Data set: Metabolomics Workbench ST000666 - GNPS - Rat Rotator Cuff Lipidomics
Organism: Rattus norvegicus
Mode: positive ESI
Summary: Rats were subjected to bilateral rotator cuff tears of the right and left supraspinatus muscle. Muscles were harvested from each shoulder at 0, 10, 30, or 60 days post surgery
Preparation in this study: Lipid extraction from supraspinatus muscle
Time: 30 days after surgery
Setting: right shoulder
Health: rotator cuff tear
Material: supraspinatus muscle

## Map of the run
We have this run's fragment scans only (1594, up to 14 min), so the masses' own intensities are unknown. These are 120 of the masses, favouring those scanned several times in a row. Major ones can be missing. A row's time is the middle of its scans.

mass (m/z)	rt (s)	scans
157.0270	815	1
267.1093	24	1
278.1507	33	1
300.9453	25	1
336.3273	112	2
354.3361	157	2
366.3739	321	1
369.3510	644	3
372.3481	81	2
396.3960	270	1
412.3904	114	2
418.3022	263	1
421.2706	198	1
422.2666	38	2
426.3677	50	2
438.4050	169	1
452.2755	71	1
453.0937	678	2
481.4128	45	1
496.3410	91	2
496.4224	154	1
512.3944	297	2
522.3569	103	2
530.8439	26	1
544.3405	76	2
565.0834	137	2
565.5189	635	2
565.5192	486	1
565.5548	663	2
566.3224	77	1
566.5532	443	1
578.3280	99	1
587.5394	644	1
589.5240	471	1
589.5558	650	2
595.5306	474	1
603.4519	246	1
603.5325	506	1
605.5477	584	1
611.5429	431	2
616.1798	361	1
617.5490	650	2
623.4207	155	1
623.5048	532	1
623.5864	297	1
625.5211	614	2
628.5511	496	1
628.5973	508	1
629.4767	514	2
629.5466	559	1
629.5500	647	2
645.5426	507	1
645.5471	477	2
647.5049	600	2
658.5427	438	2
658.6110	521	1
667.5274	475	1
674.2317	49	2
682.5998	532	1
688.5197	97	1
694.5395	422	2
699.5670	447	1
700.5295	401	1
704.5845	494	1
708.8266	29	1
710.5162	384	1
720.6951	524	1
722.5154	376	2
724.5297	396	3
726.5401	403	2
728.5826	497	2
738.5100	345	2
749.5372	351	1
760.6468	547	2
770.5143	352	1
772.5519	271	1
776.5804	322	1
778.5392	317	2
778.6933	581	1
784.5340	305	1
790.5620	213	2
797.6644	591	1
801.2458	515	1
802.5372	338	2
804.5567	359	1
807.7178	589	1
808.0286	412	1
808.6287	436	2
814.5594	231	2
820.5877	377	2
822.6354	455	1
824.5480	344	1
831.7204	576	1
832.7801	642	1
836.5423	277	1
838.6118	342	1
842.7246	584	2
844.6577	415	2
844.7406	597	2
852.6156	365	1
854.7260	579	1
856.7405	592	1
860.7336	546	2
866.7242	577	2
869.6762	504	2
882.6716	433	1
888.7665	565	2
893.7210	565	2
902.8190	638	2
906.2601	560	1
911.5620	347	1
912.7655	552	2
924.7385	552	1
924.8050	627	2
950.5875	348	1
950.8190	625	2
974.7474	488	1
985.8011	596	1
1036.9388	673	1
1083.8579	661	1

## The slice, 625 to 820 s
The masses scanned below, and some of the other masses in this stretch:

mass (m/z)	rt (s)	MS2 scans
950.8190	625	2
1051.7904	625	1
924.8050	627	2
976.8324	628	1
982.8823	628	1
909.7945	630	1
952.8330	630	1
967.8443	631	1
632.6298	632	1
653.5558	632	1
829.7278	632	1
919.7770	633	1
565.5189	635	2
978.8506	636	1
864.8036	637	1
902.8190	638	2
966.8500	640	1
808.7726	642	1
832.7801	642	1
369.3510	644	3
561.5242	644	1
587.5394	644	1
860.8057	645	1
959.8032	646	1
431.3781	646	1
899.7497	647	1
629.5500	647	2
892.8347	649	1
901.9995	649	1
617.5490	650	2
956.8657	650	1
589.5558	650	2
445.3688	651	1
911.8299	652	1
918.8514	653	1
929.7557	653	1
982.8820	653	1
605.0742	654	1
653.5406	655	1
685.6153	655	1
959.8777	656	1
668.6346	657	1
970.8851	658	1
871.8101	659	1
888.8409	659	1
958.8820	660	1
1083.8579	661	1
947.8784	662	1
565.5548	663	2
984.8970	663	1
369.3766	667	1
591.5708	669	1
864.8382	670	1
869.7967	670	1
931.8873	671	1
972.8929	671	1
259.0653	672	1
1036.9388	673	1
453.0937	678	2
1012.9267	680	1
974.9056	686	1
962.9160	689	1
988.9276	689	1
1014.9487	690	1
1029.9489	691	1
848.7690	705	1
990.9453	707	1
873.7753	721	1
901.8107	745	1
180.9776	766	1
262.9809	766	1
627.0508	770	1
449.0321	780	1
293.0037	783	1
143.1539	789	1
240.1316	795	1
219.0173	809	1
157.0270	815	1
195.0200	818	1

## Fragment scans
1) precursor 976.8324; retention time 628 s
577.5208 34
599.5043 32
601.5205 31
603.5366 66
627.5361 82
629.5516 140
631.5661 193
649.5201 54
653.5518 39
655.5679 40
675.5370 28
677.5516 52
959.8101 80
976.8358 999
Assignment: Lipid: TG 60:8 (C63H106O6, [M+NH4]+). Only the total of carbons and double bonds is known.
Peak assignments:
  m/z 976.8358 C63H110NO6+ precursor
  m/z 959.8101 C63H107O6+
  m/z 677.5516 C45H73O4+
  m/z 675.5370 C45H71O4+
  m/z 655.5679 C43H75O4+
  m/z 653.5518 C43H73O4+
  m/z 649.5201 C43H69O4+
  m/z 631.5661 C41H75O4+
  m/z 629.5516 C41H73O4+
  m/z 627.5361 C41H71O4+
  m/z 603.5366 C39H71O4+
  m/z 601.5205 C39H69O4+
  m/z 599.5043 C39H67O4+
  m/z 577.5208 C37H69O4+

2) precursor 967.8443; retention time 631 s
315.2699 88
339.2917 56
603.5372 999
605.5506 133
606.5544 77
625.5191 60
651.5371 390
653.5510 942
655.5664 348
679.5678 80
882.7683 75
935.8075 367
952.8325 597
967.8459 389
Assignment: Tentative composition C61H111N2O6+. This ion alone may not settle the call. Confidence 0.87.
Peak assignments:
  m/z 967.8459 C61H111N2O6+ precursor
  m/z 882.7683 C60H100NO3+
  m/z 679.5678 C45H75O4+
  m/z 653.5510 C43H73O4+
  m/z 651.5371 C43H71O4+
  m/z 605.5506 C39H73O4+
  m/z 603.5372 C39H71O4+
  m/z 315.2699 C22H35O+

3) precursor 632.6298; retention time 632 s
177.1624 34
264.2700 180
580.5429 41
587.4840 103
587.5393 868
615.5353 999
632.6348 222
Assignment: Likely inorganic or metal-containing ion. Confidence 0.65.

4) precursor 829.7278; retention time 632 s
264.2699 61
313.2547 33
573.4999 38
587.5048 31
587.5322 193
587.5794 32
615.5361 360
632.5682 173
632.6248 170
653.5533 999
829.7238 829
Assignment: Tentative composition C53H97O6+. This scan alone may not settle the call.

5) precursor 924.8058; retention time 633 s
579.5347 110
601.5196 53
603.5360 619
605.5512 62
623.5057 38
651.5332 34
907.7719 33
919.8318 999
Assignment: Ion formula C59H106NO6+; adduct and structure open.

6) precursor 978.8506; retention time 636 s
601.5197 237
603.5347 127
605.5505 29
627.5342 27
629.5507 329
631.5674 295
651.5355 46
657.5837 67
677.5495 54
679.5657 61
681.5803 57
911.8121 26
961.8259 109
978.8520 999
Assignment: triacylglycerol; TG 60:7; C63H108O6; [M+NH4]+. Sum composition; the individual chains are not resolved.
Peak assignments:
  m/z 978.8520 C63H112NO6+ precursor
  m/z 961.8259 C63H109O6+
  m/z 911.8121 C59H107O6+
  m/z 681.5803 C45H77O4+
  m/z 679.5657 C45H75O4+
  m/z 677.5495 C45H73O4+
  m/z 657.5837 C43H77O4+
  m/z 651.5355 C43H71O4+
  m/z 631.5674 C41H75O4+
  m/z 629.5507 C41H73O4+
  m/z 627.5342 C41H71O4+
  m/z 605.5505 C39H73O4+
  m/z 603.5347 C39H71O4+
  m/z 601.5197 C39H69O4+

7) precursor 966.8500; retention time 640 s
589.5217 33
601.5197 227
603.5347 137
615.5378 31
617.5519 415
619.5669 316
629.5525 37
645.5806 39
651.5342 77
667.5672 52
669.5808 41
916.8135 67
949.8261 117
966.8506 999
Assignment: Lipid: TG 59:6 (C62H108O6, [M+NH4]+).
Peak assignments:
  m/z 966.8506 C62H112NO6+ precursor
  m/z 949.8261 C62H109O6+
  m/z 916.8135 C61H106NO4+
  m/z 669.5808 C44H77O4+
  m/z 667.5672 C44H75O4+
  m/z 651.5342 C43H71O4+
  m/z 645.5806 C42H77O4+
  m/z 629.5525 C41H73O4+
  m/z 619.5669 C40H75O4+
  m/z 617.5519 C40H73O4+
  m/z 615.5378 C40H71O4+
  m/z 603.5347 C39H71O4+
  m/z 601.5197 C39H69O4+
  m/z 589.5217 C38H69O4+

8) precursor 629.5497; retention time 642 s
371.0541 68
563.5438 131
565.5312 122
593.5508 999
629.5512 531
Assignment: Tentative composition C41H73O4+. This scan alone may not settle the call.

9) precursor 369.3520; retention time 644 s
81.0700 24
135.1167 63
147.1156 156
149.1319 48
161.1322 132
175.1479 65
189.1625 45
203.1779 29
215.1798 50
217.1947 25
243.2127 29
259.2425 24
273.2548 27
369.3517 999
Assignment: Ion formula C27H45+; adduct and structure open. Confidence 1.00. Likely class: Steroids and steroid derivatives. May be an in-source fragment.
Peak assignments:
  m/z 369.3517 C27H45+ precursor
  m/z 259.2425 C19H31+
  m/z 217.1947 C16H25+
  m/z 215.1798 C16H23+
  m/z 175.1479 C13H19+
  m/z 161.1322 C12H17+
  m/z 149.1319 C11H17+
  m/z 135.1167 C10H15+
  m/z 81.0700 C6H9+

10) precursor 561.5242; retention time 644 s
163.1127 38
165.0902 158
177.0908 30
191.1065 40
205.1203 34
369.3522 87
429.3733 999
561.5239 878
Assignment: Formula candidates: C37H69O3+ 0.30. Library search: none.

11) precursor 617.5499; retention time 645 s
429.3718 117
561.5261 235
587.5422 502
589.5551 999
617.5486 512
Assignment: Precursor loses CO to 589.5551. Formula candidates: C40H73O4+ 0.82. If right, neutral C40H72O4, [M+H]+. Under C40H73O4+: peaks explained: 589.5551 C39H73O3+, 587.5422 C39H71O3+, 561.5261 C37H69O3+, 429.3718 C29H49O2+. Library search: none.

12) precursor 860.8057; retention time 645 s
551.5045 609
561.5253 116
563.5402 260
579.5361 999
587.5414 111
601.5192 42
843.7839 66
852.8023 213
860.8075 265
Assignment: Tentative composition C55H106NO5+.
Peak assignments:
  m/z 860.8075 C55H106NO5+ precursor
  m/z 843.7839 C55H103O5+
  m/z 587.5414 C39H71O3+
  m/z 579.5361 C37H71O4+
  m/z 563.5402 C37H71O3+
  m/z 561.5253 C37H69O3+
  m/z 551.5045 C35H67O4+

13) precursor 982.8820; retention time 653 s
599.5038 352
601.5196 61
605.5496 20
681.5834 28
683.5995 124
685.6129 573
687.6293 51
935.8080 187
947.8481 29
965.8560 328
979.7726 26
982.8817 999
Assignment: Lipid: TG 60:5 (C63H112O6, [M+NH4]+). Only the total of carbons and double bonds is known.
Peak assignments:
  m/z 982.8817 C63H116NO6+ precursor
  m/z 965.8560 C63H113O6+
  m/z 947.8481 C63H111O5+
  m/z 687.6293 C45H83O4+
  m/z 685.6129 C45H81O4+
  m/z 683.5995 C45H79O4+
  m/z 681.5834 C45H77O4+
  m/z 601.5196 C39H69O4+
  m/z 599.5038 C39H67O4+

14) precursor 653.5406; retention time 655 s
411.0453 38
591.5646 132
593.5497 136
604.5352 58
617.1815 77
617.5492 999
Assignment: Likely inorganic or metal-containing ion. Confidence 0.65.

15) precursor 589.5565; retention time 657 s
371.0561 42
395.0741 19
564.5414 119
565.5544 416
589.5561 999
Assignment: Formula candidates: C39H73O3+ 0.19. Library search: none.

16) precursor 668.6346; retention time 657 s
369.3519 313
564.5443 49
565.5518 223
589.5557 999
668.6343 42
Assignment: Tentative composition C45H82NO2+. Confidence 0.81. Likely class: Steroids and steroid derivatives.
Peak assignments:
  m/z 668.6343 C45H82NO2+ precursor
  m/z 589.5557 C42H71N+•
  m/z 369.3519 C27H45+

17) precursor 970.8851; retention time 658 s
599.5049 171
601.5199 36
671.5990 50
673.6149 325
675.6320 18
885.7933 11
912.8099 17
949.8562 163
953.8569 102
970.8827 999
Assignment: Level 3: TG 59:4 | C62H112O6 | [M+NH4]+.
Peak assignments:
  m/z 970.8827 C62H116NO6+ precursor
  m/z 953.8569 C62H113O6+
  m/z 675.6320 C44H83O4+
  m/z 673.6149 C44H81O4+
  m/z 671.5990 C44H79O4+
  m/z 601.5199 C39H69O4+
  m/z 599.5049 C39H67O4+

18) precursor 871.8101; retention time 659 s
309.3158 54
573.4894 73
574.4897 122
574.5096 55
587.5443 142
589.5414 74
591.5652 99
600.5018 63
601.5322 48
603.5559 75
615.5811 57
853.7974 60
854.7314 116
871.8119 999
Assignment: Tentative composition C57H107O5+.

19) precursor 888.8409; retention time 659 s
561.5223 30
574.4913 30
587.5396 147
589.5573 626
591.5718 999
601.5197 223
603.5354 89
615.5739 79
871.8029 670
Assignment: Tentative composition C57H110NO5+.
Peak assignments:
  m/z 615.5739 C41H75O3+
  m/z 603.5354 C39H71O4+
  m/z 591.5718 C39H75O3+
  m/z 589.5573 C39H73O3+
  m/z 587.5396 C39H71O3+

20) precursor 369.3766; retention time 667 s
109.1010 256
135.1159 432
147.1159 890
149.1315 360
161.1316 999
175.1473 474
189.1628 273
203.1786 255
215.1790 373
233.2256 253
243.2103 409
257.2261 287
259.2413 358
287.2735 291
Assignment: Small ions: 109.1010 C8H13+. No formula scored well. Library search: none.

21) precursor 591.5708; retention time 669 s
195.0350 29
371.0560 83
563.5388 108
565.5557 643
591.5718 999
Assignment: Precursor loses C2H4 to 563.5388. Formula candidates: C39H75O3+ 0.76. If right, neutral C39H74O3, [M+H]+. Under C39H75O3+: peaks explained: 565.5557 C37H73O3+, 563.5388 C37H71O3+. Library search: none.

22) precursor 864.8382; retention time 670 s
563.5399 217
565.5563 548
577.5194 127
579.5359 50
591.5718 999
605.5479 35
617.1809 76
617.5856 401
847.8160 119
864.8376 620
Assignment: Tentative composition C55H110NO5+.
Peak assignments:
  m/z 864.8376 C55H110NO5+ precursor
  m/z 847.8160 C55H107O5+
  m/z 591.5718 C39H75O3+
  m/z 579.5359 C37H71O4+
  m/z 565.5563 C37H73O3+
  m/z 563.5399 C37H71O3+

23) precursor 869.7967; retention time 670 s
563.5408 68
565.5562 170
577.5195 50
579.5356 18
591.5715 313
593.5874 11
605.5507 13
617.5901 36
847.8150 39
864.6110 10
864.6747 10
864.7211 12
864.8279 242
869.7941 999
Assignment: Tentative composition C55H106NaO5+.
Peak assignments:
  m/z 869.7941 C55H106NaO5+ precursor
  m/z 617.5901 C41H77O3+
  m/z 565.5562 C37H73O3+

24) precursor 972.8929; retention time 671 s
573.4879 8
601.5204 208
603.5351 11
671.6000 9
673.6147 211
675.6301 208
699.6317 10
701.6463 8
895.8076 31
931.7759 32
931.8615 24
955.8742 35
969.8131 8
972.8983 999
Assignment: Level 3: TG 59:3 | C62H114O6 | [M+NH4]+. Only the total of carbons and double bonds is known.
Peak assignments:
  m/z 972.8983 C62H118NO6+ precursor
  m/z 955.8742 C62H115O6+
  m/z 931.8615 C59H113NO6+•
  m/z 895.8076 C59H107O5+
  m/z 699.6317 C46H83O4+
  m/z 675.6301 C44H83O4+
  m/z 673.6147 C44H81O4+
  m/z 671.6000 C44H79O4+
  m/z 603.5351 C39H71O4+
  m/z 601.5204 C39H69O4+

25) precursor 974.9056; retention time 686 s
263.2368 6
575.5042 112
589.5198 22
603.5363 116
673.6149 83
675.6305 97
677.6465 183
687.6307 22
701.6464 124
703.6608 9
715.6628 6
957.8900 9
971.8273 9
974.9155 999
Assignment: Tentative composition C62H120NO6+.
Peak assignments:
  m/z 974.9155 C62H120NO6+ precursor
  m/z 957.8900 C62H117O6+
  m/z 703.6608 C46H87O4+
  m/z 701.6464 C46H85O4+
  m/z 687.6307 C45H83O4+
  m/z 677.6465 C44H85O4+
  m/z 675.6305 C44H83O4+
  m/z 673.6149 C44H81O4+
  m/z 603.5363 C39H71O4+
  m/z 589.5198 C38H69O4+
  m/z 575.5042 C37H67O4+

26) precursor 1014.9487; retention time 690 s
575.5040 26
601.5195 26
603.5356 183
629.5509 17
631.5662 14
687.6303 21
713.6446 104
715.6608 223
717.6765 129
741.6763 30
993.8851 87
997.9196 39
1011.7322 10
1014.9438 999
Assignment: Level 3: TG 62:3 | C65H120O6 | [M+NH4]+. Sum composition; the individual chains are not resolved.
Peak assignments:
  m/z 1014.9438 C65H124NO6+ precursor
  m/z 997.9196 C65H121O6+
  m/z 741.6763 C49H89O4+
  m/z 717.6765 C47H89O4+
  m/z 715.6608 C47H87O4+
  m/z 713.6446 C47H85O4+
  m/z 687.6303 C45H83O4+
  m/z 631.5662 C41H75O4+
  m/z 629.5509 C41H73O4+
  m/z 603.5356 C39H71O4+
  m/z 601.5195 C39H69O4+
  m/z 575.5040 C37H67O4+

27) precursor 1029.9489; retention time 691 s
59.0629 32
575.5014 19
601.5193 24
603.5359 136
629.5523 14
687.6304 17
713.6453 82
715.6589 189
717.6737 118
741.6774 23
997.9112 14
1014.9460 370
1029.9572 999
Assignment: Tentative composition C65H125N2O6+. This ion alone may not settle the call. Confidence 0.75.
Peak assignments:
  m/z 1029.9572 C65H125N2O6+ precursor
  m/z 741.6774 C49H89O4+
  m/z 713.6453 C47H85O4+
  m/z 687.6304 C45H83O4+
  m/z 603.5359 C39H71O4+
  m/z 601.5193 C39H69O4+

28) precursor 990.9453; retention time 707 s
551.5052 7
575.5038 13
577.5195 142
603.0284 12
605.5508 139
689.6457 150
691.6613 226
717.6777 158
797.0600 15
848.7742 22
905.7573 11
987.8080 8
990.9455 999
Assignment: Level 3: TG 60:1 | C63H120O6 | [M+NH4]+. Only the total of carbons and double bonds is known.
Peak assignments:
  m/z 990.9455 C63H124NO6+ precursor
  m/z 848.7742 C53H102NO6+
  m/z 717.6777 C47H89O4+
  m/z 691.6613 C45H87O4+
  m/z 689.6457 C45H85O4+
  m/z 605.5508 C39H73O4+
  m/z 577.5195 C37H69O4+

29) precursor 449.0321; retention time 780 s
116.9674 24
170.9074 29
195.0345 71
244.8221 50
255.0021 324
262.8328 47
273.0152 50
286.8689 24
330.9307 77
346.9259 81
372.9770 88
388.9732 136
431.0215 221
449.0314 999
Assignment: Likely inorganic or metal-containing ion. Confidence 0.80.

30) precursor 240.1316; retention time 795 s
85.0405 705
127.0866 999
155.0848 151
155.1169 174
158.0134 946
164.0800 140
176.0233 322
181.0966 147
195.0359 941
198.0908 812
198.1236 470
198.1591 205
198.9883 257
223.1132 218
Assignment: Small ions: 85.0405 C3H5N2O+. No formula scored well. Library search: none.

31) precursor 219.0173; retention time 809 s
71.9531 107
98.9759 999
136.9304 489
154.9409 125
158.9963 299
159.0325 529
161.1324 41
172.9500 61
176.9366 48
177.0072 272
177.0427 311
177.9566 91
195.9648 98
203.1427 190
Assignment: Likely metal adduct ion. Confidence 0.66.

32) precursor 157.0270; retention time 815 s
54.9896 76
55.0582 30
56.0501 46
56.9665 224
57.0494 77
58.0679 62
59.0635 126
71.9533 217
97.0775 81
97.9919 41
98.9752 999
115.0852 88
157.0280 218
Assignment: Likely inorganic or metal-containing ion. Confidence 0.80.

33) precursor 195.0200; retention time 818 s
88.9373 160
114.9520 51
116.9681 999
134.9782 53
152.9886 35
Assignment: Likely inorganic or metal-containing ion. Confidence 0.80.

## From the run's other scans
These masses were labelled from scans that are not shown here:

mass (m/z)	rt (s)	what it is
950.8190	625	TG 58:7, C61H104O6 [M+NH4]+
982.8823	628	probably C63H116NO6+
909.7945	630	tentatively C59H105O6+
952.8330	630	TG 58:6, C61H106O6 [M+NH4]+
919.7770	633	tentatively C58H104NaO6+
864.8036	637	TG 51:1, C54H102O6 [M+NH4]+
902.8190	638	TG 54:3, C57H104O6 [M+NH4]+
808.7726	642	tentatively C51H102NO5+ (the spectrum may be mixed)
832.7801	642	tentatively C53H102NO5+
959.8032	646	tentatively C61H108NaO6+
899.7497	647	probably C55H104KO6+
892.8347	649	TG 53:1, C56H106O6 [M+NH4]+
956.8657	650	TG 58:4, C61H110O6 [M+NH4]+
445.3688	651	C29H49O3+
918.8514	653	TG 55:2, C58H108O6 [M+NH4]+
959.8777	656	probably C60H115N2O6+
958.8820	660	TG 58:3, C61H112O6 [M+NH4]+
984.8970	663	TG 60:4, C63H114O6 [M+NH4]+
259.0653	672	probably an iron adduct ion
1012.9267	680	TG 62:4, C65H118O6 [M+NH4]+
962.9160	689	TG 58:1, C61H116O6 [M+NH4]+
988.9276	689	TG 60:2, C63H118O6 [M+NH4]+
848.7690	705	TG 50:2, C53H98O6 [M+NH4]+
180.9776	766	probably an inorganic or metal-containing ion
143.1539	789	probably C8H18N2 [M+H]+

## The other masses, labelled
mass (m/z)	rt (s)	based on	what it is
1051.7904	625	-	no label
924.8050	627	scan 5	probably C59H106NO6+
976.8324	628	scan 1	TG 60:8, C63H106O6 [M+NH4]+
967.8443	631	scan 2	tentatively C61H111N2O6+
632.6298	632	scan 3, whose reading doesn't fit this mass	no label
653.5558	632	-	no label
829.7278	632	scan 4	tentatively C53H97O6+
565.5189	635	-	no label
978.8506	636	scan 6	TG 60:7, C63H108O6 [M+NH4]+
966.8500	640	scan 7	TG 59:6, C62H108O6 [M+NH4]+
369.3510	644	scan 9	C27H45+
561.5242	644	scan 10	no label
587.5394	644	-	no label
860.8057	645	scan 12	tentatively C55H106NO5+
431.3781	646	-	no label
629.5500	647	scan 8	tentatively C41H73O4+
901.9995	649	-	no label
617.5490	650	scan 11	no label
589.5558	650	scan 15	no label
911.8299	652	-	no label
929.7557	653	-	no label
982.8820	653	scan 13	TG 60:5, C63H112O6 [M+NH4]+
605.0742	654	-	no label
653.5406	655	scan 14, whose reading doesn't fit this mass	no label
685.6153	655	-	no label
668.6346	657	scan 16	tentatively C45H82NO2+
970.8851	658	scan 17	TG 59:4, C62H112O6 [M+NH4]+
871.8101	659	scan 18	tentatively C57H107O5+
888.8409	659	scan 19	tentatively C57H110NO5+
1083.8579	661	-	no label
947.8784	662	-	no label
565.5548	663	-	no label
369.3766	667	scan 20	no label
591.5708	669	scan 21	no label
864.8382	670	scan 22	tentatively C55H110NO5+
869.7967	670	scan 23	tentatively C55H106NaO5+
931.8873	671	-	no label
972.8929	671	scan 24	TG 59:3, C62H114O6 [M+NH4]+
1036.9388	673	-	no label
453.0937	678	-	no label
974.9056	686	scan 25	tentatively C62H120NO6+
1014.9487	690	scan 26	TG 62:3, C65H120O6 [M+NH4]+
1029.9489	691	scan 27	tentatively C65H125N2O6+
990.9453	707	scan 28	TG 60:1, C63H120O6 [M+NH4]+
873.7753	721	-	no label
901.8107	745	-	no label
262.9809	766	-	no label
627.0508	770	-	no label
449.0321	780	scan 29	probably an inorganic or metal-containing ion
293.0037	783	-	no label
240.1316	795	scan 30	no label
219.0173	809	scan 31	probably a metal adduct ion
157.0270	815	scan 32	probably an inorganic or metal-containing ion
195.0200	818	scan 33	probably an inorganic or metal-containing ion